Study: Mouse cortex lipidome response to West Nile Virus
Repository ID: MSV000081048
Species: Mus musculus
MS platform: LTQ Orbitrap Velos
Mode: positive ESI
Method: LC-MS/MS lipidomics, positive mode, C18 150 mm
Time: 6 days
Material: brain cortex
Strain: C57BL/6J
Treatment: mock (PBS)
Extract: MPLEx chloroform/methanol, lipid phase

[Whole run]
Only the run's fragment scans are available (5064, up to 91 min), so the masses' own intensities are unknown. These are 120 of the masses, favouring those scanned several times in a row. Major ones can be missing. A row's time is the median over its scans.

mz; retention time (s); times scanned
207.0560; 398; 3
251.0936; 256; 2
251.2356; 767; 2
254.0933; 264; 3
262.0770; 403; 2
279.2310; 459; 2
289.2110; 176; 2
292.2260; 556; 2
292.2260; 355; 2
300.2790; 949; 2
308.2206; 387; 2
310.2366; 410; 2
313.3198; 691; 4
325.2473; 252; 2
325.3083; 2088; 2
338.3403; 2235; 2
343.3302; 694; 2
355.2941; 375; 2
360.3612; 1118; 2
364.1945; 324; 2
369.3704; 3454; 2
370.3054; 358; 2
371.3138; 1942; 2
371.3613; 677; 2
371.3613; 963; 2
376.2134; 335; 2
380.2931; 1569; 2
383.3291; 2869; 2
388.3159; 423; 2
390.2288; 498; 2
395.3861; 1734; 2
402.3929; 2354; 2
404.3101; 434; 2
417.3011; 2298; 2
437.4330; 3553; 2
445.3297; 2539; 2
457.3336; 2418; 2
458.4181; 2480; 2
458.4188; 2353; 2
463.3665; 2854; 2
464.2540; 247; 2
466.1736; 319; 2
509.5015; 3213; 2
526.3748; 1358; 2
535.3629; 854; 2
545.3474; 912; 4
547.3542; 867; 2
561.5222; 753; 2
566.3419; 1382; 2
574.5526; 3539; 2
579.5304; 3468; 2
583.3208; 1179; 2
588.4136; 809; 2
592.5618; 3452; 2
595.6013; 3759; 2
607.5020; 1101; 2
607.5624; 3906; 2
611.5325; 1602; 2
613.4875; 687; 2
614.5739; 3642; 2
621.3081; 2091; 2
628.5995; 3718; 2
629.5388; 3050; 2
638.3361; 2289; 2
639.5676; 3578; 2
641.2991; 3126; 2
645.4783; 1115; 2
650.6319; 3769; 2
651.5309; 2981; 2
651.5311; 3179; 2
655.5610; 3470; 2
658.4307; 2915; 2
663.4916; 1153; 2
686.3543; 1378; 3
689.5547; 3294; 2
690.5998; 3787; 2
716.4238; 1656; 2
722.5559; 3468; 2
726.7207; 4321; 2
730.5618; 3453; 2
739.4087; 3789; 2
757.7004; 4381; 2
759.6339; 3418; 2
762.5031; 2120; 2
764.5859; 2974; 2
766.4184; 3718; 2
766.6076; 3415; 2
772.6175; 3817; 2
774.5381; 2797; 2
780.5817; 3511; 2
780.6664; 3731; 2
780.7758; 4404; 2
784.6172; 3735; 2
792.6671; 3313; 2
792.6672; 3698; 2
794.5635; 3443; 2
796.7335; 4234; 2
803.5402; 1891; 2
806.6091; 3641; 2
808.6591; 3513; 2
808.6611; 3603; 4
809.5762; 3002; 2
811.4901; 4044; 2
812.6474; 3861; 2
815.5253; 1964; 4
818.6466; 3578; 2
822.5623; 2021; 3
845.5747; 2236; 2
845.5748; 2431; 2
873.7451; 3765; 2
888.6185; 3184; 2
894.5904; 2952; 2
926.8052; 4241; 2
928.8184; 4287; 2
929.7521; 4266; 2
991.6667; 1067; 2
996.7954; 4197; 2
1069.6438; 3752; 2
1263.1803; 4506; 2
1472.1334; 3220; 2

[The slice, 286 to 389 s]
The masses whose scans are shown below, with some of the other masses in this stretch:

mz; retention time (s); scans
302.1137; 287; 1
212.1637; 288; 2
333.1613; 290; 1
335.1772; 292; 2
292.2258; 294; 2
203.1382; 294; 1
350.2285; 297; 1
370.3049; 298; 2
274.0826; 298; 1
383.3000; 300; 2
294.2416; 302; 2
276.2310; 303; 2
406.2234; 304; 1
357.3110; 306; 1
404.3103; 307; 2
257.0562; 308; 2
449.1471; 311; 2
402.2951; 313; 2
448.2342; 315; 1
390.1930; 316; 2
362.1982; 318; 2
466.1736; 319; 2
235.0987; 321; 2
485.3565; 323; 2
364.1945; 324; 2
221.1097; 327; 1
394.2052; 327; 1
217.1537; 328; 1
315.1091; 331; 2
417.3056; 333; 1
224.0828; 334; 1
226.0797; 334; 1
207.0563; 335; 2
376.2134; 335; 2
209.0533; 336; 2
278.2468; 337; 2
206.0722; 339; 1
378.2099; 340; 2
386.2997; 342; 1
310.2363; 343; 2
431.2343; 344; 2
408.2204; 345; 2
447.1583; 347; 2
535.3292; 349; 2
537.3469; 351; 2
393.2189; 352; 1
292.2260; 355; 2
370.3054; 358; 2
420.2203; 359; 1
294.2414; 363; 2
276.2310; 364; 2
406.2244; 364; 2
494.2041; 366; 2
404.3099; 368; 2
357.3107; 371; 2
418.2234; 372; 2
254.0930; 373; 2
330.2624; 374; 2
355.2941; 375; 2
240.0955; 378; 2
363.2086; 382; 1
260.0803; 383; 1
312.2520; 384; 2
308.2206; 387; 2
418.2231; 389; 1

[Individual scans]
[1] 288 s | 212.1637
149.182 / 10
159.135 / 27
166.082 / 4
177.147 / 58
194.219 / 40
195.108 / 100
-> Composition C12H22NO2+; not identified further. A better scan would help confirm this. Much of the strong signal is not assigned to this ion.

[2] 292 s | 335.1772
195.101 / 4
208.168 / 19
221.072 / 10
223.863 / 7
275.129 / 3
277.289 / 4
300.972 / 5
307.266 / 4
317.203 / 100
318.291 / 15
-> Composition C18H27N2O2S+; not identified further. A better scan would help confirm this.

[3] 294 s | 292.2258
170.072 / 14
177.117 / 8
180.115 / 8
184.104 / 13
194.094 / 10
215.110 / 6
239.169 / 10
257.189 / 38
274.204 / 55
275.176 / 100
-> Ion formula probably C18H30NO2+. Much of the strong signal is not assigned to this ion.

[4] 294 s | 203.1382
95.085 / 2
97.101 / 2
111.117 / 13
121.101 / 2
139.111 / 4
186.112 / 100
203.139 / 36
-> Ion formula probably C9H19N2O3+.
Assigned peaks: 111.117 = C8H15+ loss of CH4N2O3; 186.112 = C9H16NO3+ loss of NH3; 203.139 = C9H19N2O3+ (precursor)

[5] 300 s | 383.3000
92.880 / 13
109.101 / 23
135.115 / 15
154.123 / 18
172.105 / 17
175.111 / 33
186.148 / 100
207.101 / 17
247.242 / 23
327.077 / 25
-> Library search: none. Tentative formulas, best first: C20H39N4O3+, score 0.29. Small ions: 154.123 C9H16NO+, 109.101 C8H13+.

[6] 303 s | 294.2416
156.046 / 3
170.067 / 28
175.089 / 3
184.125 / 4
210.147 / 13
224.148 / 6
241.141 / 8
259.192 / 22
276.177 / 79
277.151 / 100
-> Composition C18H32NO2+; not identified further. A better scan would help confirm this. Much of the strong signal is not assigned to this ion.

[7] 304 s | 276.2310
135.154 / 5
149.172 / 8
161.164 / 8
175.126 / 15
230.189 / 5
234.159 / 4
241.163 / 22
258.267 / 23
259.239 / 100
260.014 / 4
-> Composition C18H30NO+; not identified further. A better scan would help confirm this. Much of the strong signal is not assigned to this ion.

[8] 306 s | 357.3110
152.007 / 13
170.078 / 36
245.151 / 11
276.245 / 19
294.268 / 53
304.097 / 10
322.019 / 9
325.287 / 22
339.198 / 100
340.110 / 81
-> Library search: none. Formula: undetermined. Mass differences fit CH4O to 325.287.

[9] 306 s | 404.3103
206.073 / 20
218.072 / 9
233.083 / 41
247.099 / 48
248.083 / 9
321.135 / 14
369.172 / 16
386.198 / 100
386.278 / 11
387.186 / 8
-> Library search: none. Formula: undetermined.

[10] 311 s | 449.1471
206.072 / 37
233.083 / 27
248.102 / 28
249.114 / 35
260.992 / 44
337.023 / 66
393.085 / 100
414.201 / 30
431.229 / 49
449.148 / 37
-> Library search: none. Formula: undetermined. Mass differences fit C4H8 to 393.085.

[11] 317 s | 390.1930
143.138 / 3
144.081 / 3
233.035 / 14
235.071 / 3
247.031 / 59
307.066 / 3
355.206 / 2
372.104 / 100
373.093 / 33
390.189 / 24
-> Composition C21H29ClN3O2+; not identified further. A better scan would help confirm this. Much of the strong signal is not assigned to this ion.

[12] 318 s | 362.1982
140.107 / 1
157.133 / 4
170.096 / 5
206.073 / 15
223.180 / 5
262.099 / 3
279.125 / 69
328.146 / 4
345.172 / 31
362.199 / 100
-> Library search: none. Tentative formulas, best first: C20H29ClN3O+, score 0.39. Mass differences fit NH3 to 345.172. Small ions: 170.096 C12H12N+, 157.133 C8H17N2O+.

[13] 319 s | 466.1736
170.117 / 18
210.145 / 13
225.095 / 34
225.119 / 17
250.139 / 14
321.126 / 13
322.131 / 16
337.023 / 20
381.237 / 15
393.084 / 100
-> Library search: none. Formula: undetermined.

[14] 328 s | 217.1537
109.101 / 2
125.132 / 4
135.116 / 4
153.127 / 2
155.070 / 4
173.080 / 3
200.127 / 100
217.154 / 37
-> C10H21N2O3+ fits the precursor's mass; [M+H]+ of C10H20N2O3. Structure not assigned.
Assigned peaks: 200.127 = C10H18NO3+ loss of NH3; 217.154 = C10H21N2O3+ (precursor)

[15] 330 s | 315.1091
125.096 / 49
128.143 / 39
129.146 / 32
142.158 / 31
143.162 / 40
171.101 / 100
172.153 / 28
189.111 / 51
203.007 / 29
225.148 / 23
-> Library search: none. Formula: undetermined. Small ions: 171.101 C9H15O3+, 128.143 C8H18N+.

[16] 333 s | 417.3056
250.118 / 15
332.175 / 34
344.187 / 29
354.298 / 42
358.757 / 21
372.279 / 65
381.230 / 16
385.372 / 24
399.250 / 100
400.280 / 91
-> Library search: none. Formula: undetermined. Mass differences fit NH3 to 400.280.

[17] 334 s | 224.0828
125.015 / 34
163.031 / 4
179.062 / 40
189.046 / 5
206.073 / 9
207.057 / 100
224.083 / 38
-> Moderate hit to Norketamine, NC1(c2ccccc2Cl)CCCCC1=O; C12H14ClNO as [M+H]+. The formula is firmer than the structure.
Assigned peaks: 125.015 = C7H6Cl+ loss of C5H9NO; 163.031 = C10H8Cl+ loss of C2H7NO; 179.062 = C11H12Cl+ loss of CH3NO; 189.046 = C12H10Cl+ loss of H2O + NH3; 206.073 = C12H13ClN+ loss of H2O; 207.057 = C12H12ClO+ loss of NH3; 224.083 = C12H15ClNO+ (precursor)

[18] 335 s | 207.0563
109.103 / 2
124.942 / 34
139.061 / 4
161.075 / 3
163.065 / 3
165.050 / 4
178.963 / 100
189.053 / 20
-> Elutes with scan 17, and together they fit one molecule, C12H14ClNO, as [M+H]+ there and [M+H-NH3]+ here. That would make the ion C12H12ClO+.

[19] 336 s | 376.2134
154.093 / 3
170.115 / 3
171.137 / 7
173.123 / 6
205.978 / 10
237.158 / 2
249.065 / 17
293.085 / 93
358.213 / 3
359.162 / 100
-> Ion formula probably C21H31ClN3O+. A better scan would help confirm this. Much of the strong signal is not assigned to this ion.

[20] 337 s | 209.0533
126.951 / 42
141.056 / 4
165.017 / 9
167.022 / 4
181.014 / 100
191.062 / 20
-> Ion formula probably C12H12ClO+. What was isolated is the M+2 isotope of that ion.

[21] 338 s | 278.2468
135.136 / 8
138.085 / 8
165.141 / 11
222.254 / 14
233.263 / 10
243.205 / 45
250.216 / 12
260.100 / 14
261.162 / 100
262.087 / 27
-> Ion formula probably C18H32NO+. This ion alone may not settle the call. Much of the strong signal is not assigned to this ion.

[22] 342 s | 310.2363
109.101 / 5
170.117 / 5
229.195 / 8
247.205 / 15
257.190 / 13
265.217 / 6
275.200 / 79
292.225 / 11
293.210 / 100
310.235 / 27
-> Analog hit: Oxandrolone | CC12COC(=O)CC1CCC1C2CCC2(C)C1CCC2(C)O | [M+NH4]+ | delta -14.0157 | -CH2. Ion C18H32NO3+, neutral C18H28O3. Treat the relationship as a lead only.
Assigned peaks: 109.101 = C8H13+; 229.195 = C17H25+; 257.190 = C18H25O+ loss of 2 H2O + NH3; 275.200 = C18H27O2+ loss of H2O + NH3; 293.210 = C18H29O3+ loss of NH3; 310.235 = C18H32NO3+ (precursor)

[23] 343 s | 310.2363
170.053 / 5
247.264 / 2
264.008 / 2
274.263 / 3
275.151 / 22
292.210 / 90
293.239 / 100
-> Composition C18H32NO3+; not identified further. A better scan would help confirm this. Much of the strong signal is not assigned to this ion.

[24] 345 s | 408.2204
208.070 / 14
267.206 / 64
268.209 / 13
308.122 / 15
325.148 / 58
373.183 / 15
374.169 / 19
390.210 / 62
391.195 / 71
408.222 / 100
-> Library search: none. Formula: undetermined. Mass differences fit NH3 to 391.195, H2O to 390.210.

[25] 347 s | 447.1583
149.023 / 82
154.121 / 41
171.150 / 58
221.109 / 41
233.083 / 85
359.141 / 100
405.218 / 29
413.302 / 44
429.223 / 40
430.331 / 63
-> Ion formula probably C24H29Cl2N2O2+. This ion alone may not settle the call.

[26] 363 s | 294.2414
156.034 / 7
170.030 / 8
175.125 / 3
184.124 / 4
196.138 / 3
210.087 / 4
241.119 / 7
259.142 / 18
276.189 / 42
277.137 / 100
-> Composition C18H32NO2+; not identified further. A better scan would help confirm this. Much of the strong signal is not assigned to this ion.

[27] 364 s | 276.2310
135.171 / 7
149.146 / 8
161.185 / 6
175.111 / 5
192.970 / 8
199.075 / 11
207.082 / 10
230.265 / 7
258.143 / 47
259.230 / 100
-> Tentatively CC(C)(C)c1cc(C(C)(C)C)c(N=O)c(C(C)(C)C)c1 (C18H29NO, [M+H]+).
Assigned peaks: 175.111 = C12H15O+; 259.230 = C18H29N+•
Ranked candidates for C18H29NO [M+H]+: 59% CC(C)(C)c1cc(C(C)(C)C)c(N=O)c(C(C)(C)C)c1; 41% not listed

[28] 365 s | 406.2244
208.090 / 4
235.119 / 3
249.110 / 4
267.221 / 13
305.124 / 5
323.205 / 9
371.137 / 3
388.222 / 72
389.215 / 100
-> Composition C22H33ClN3O2+; not identified further. A better scan would help confirm this. Much of the strong signal is not assigned to this ion.

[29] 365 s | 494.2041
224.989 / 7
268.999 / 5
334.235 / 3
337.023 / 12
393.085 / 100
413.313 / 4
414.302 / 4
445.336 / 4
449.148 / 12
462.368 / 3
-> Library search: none. Tentative formulas, best first: C21H38NO8P2+, score 0.21. Mass differences fit C2H7N to 449.148.

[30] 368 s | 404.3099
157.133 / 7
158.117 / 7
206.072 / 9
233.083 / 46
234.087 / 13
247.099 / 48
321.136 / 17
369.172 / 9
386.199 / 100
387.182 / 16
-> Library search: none. Formula: undetermined. Small ions: 158.117 C8H16NO2+, 157.133 C8H17N2O+.

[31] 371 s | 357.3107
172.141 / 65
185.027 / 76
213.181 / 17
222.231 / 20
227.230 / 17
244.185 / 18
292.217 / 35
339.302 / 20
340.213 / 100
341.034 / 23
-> Ion formula probably C20H41N2O3+. A better scan would help confirm this. Much of the strong signal is not assigned to this ion.

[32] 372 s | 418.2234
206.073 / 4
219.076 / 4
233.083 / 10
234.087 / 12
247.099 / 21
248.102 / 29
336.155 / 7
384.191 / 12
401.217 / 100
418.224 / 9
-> Ion formula probably C23H33ClN3O2+. A better scan would help confirm this. Much of the strong signal is not assigned to this ion.

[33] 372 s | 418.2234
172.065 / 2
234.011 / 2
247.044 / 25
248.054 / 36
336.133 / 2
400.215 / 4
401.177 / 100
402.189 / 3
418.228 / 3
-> Ion formula probably C23H33ClN3O2+. A better scan would help confirm this. Much of the strong signal is not assigned to this ion.

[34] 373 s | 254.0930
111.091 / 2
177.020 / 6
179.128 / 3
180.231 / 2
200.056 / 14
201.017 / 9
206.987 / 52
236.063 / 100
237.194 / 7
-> Composition C13H17ClNO2+; not identified further. A better scan would help confirm this. Much of the strong signal is not assigned to this ion.

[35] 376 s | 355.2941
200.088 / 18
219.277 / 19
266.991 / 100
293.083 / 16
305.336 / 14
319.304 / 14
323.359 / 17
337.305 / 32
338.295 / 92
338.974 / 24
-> Ion formula probably C20H39N2O3+. A better scan would help confirm this.

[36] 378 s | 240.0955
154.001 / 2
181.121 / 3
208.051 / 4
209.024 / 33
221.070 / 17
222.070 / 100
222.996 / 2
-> Ion formula probably C13H17ClNO+. What was isolated is the M+2 isotope of that ion.

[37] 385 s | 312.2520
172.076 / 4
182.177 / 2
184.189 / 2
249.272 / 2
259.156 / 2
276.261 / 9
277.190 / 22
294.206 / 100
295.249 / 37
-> Composition C18H34NO3+; not identified further. A better scan would help confirm this. Much of the strong signal is not assigned to this ion.

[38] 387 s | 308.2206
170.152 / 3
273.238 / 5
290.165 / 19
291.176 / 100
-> Ion formula probably C18H30NO3+. Much of the strong signal is not assigned to this ion.

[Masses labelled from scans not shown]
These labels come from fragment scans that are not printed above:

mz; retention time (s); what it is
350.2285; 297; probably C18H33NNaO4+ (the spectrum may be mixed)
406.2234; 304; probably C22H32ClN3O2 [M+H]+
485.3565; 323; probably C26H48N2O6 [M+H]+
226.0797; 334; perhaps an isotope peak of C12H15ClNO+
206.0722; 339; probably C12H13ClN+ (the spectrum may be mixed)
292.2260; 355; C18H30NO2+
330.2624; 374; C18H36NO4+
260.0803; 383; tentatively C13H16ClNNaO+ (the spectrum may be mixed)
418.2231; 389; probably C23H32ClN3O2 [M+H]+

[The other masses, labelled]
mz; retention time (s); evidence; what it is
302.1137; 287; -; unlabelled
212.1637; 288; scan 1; probably C12H22NO2+ (the spectrum may be mixed)
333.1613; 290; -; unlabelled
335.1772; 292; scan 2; probably C18H27N2O2S+
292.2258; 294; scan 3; tentatively C18H30NO2+ (the spectrum may be mixed)
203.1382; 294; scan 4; tentatively C9H19N2O3+
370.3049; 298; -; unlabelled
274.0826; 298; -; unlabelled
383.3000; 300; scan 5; unlabelled
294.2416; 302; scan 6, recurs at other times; probably C18H32NO2+ (the spectrum may be mixed) (perhaps background, or a peak's tail)
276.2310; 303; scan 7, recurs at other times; probably C18H30NO+ (the spectrum may be mixed) (perhaps background, or a peak's tail)
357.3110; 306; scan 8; unlabelled
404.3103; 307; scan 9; unlabelled
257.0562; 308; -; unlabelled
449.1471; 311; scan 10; unlabelled
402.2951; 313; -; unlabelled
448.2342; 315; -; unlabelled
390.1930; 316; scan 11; probably C21H29ClN3O2+ (the spectrum may be mixed)
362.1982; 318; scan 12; unlabelled
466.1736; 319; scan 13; unlabelled
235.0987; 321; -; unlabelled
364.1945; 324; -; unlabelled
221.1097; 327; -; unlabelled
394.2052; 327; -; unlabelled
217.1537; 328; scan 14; probably C10H20N2O3 [M+H]+
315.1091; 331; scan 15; unlabelled
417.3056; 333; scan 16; unlabelled
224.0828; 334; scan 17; tentatively Norketamine or an isomer, C12H14ClNO [M+H]+
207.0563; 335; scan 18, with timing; probably [M+H-NH3]+ of the molecule that gives 224.0828 (tentatively Norketamine or an isomer)
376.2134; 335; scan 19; tentatively C21H31ClN3O+ (the spectrum may be mixed)
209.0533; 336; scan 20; perhaps an isotope peak of C12H12ClO+
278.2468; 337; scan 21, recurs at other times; tentatively C18H32NO+ (the spectrum may be mixed) (perhaps background, or a peak's tail)
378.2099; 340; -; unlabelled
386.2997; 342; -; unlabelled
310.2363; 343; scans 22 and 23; probably C18H28O3 [M+NH4]+
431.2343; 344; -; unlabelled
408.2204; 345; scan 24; unlabelled
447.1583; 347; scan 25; tentatively C24H29Cl2N2O2+
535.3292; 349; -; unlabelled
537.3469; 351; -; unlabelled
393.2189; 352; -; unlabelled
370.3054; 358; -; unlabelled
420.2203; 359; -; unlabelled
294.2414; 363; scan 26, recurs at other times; probably C18H32NO2+ (the spectrum may be mixed) (perhaps background, or a peak's tail)
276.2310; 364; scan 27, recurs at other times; tentatively CC(C)(C)c1cc(C(C)(C)C)c(N=O)c(C(C)(C)C)c1, C18H29NO [M+H]+, usually a lab contaminant (perhaps background, or a peak's tail)
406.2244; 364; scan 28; probably C22H33ClN3O2+ (the spectrum may be mixed)
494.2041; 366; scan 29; unlabelled
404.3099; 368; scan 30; unlabelled
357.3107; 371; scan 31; tentatively C20H41N2O3+ (the spectrum may be mixed)
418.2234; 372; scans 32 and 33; tentatively C23H33ClN3O2+ (the spectrum may be mixed)
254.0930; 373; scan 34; probably C13H17ClNO2+ (the spectrum may be mixed)
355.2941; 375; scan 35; tentatively C20H39N2O3+
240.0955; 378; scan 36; perhaps an isotope peak of C13H17ClNO+
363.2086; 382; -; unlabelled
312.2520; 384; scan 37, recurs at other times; probably C18H34NO3+ (the spectrum may be mixed) (perhaps background, or a peak's tail)
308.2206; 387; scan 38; tentatively C18H30NO3+ (the spectrum may be mixed)

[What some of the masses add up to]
- At 334 s, 2 masses probably come from one molecule, tentatively Norketamine or an isomer (C12H14ClNO): 224.0828 [M+H]+ and 207.0563 [M+H-NH3]+.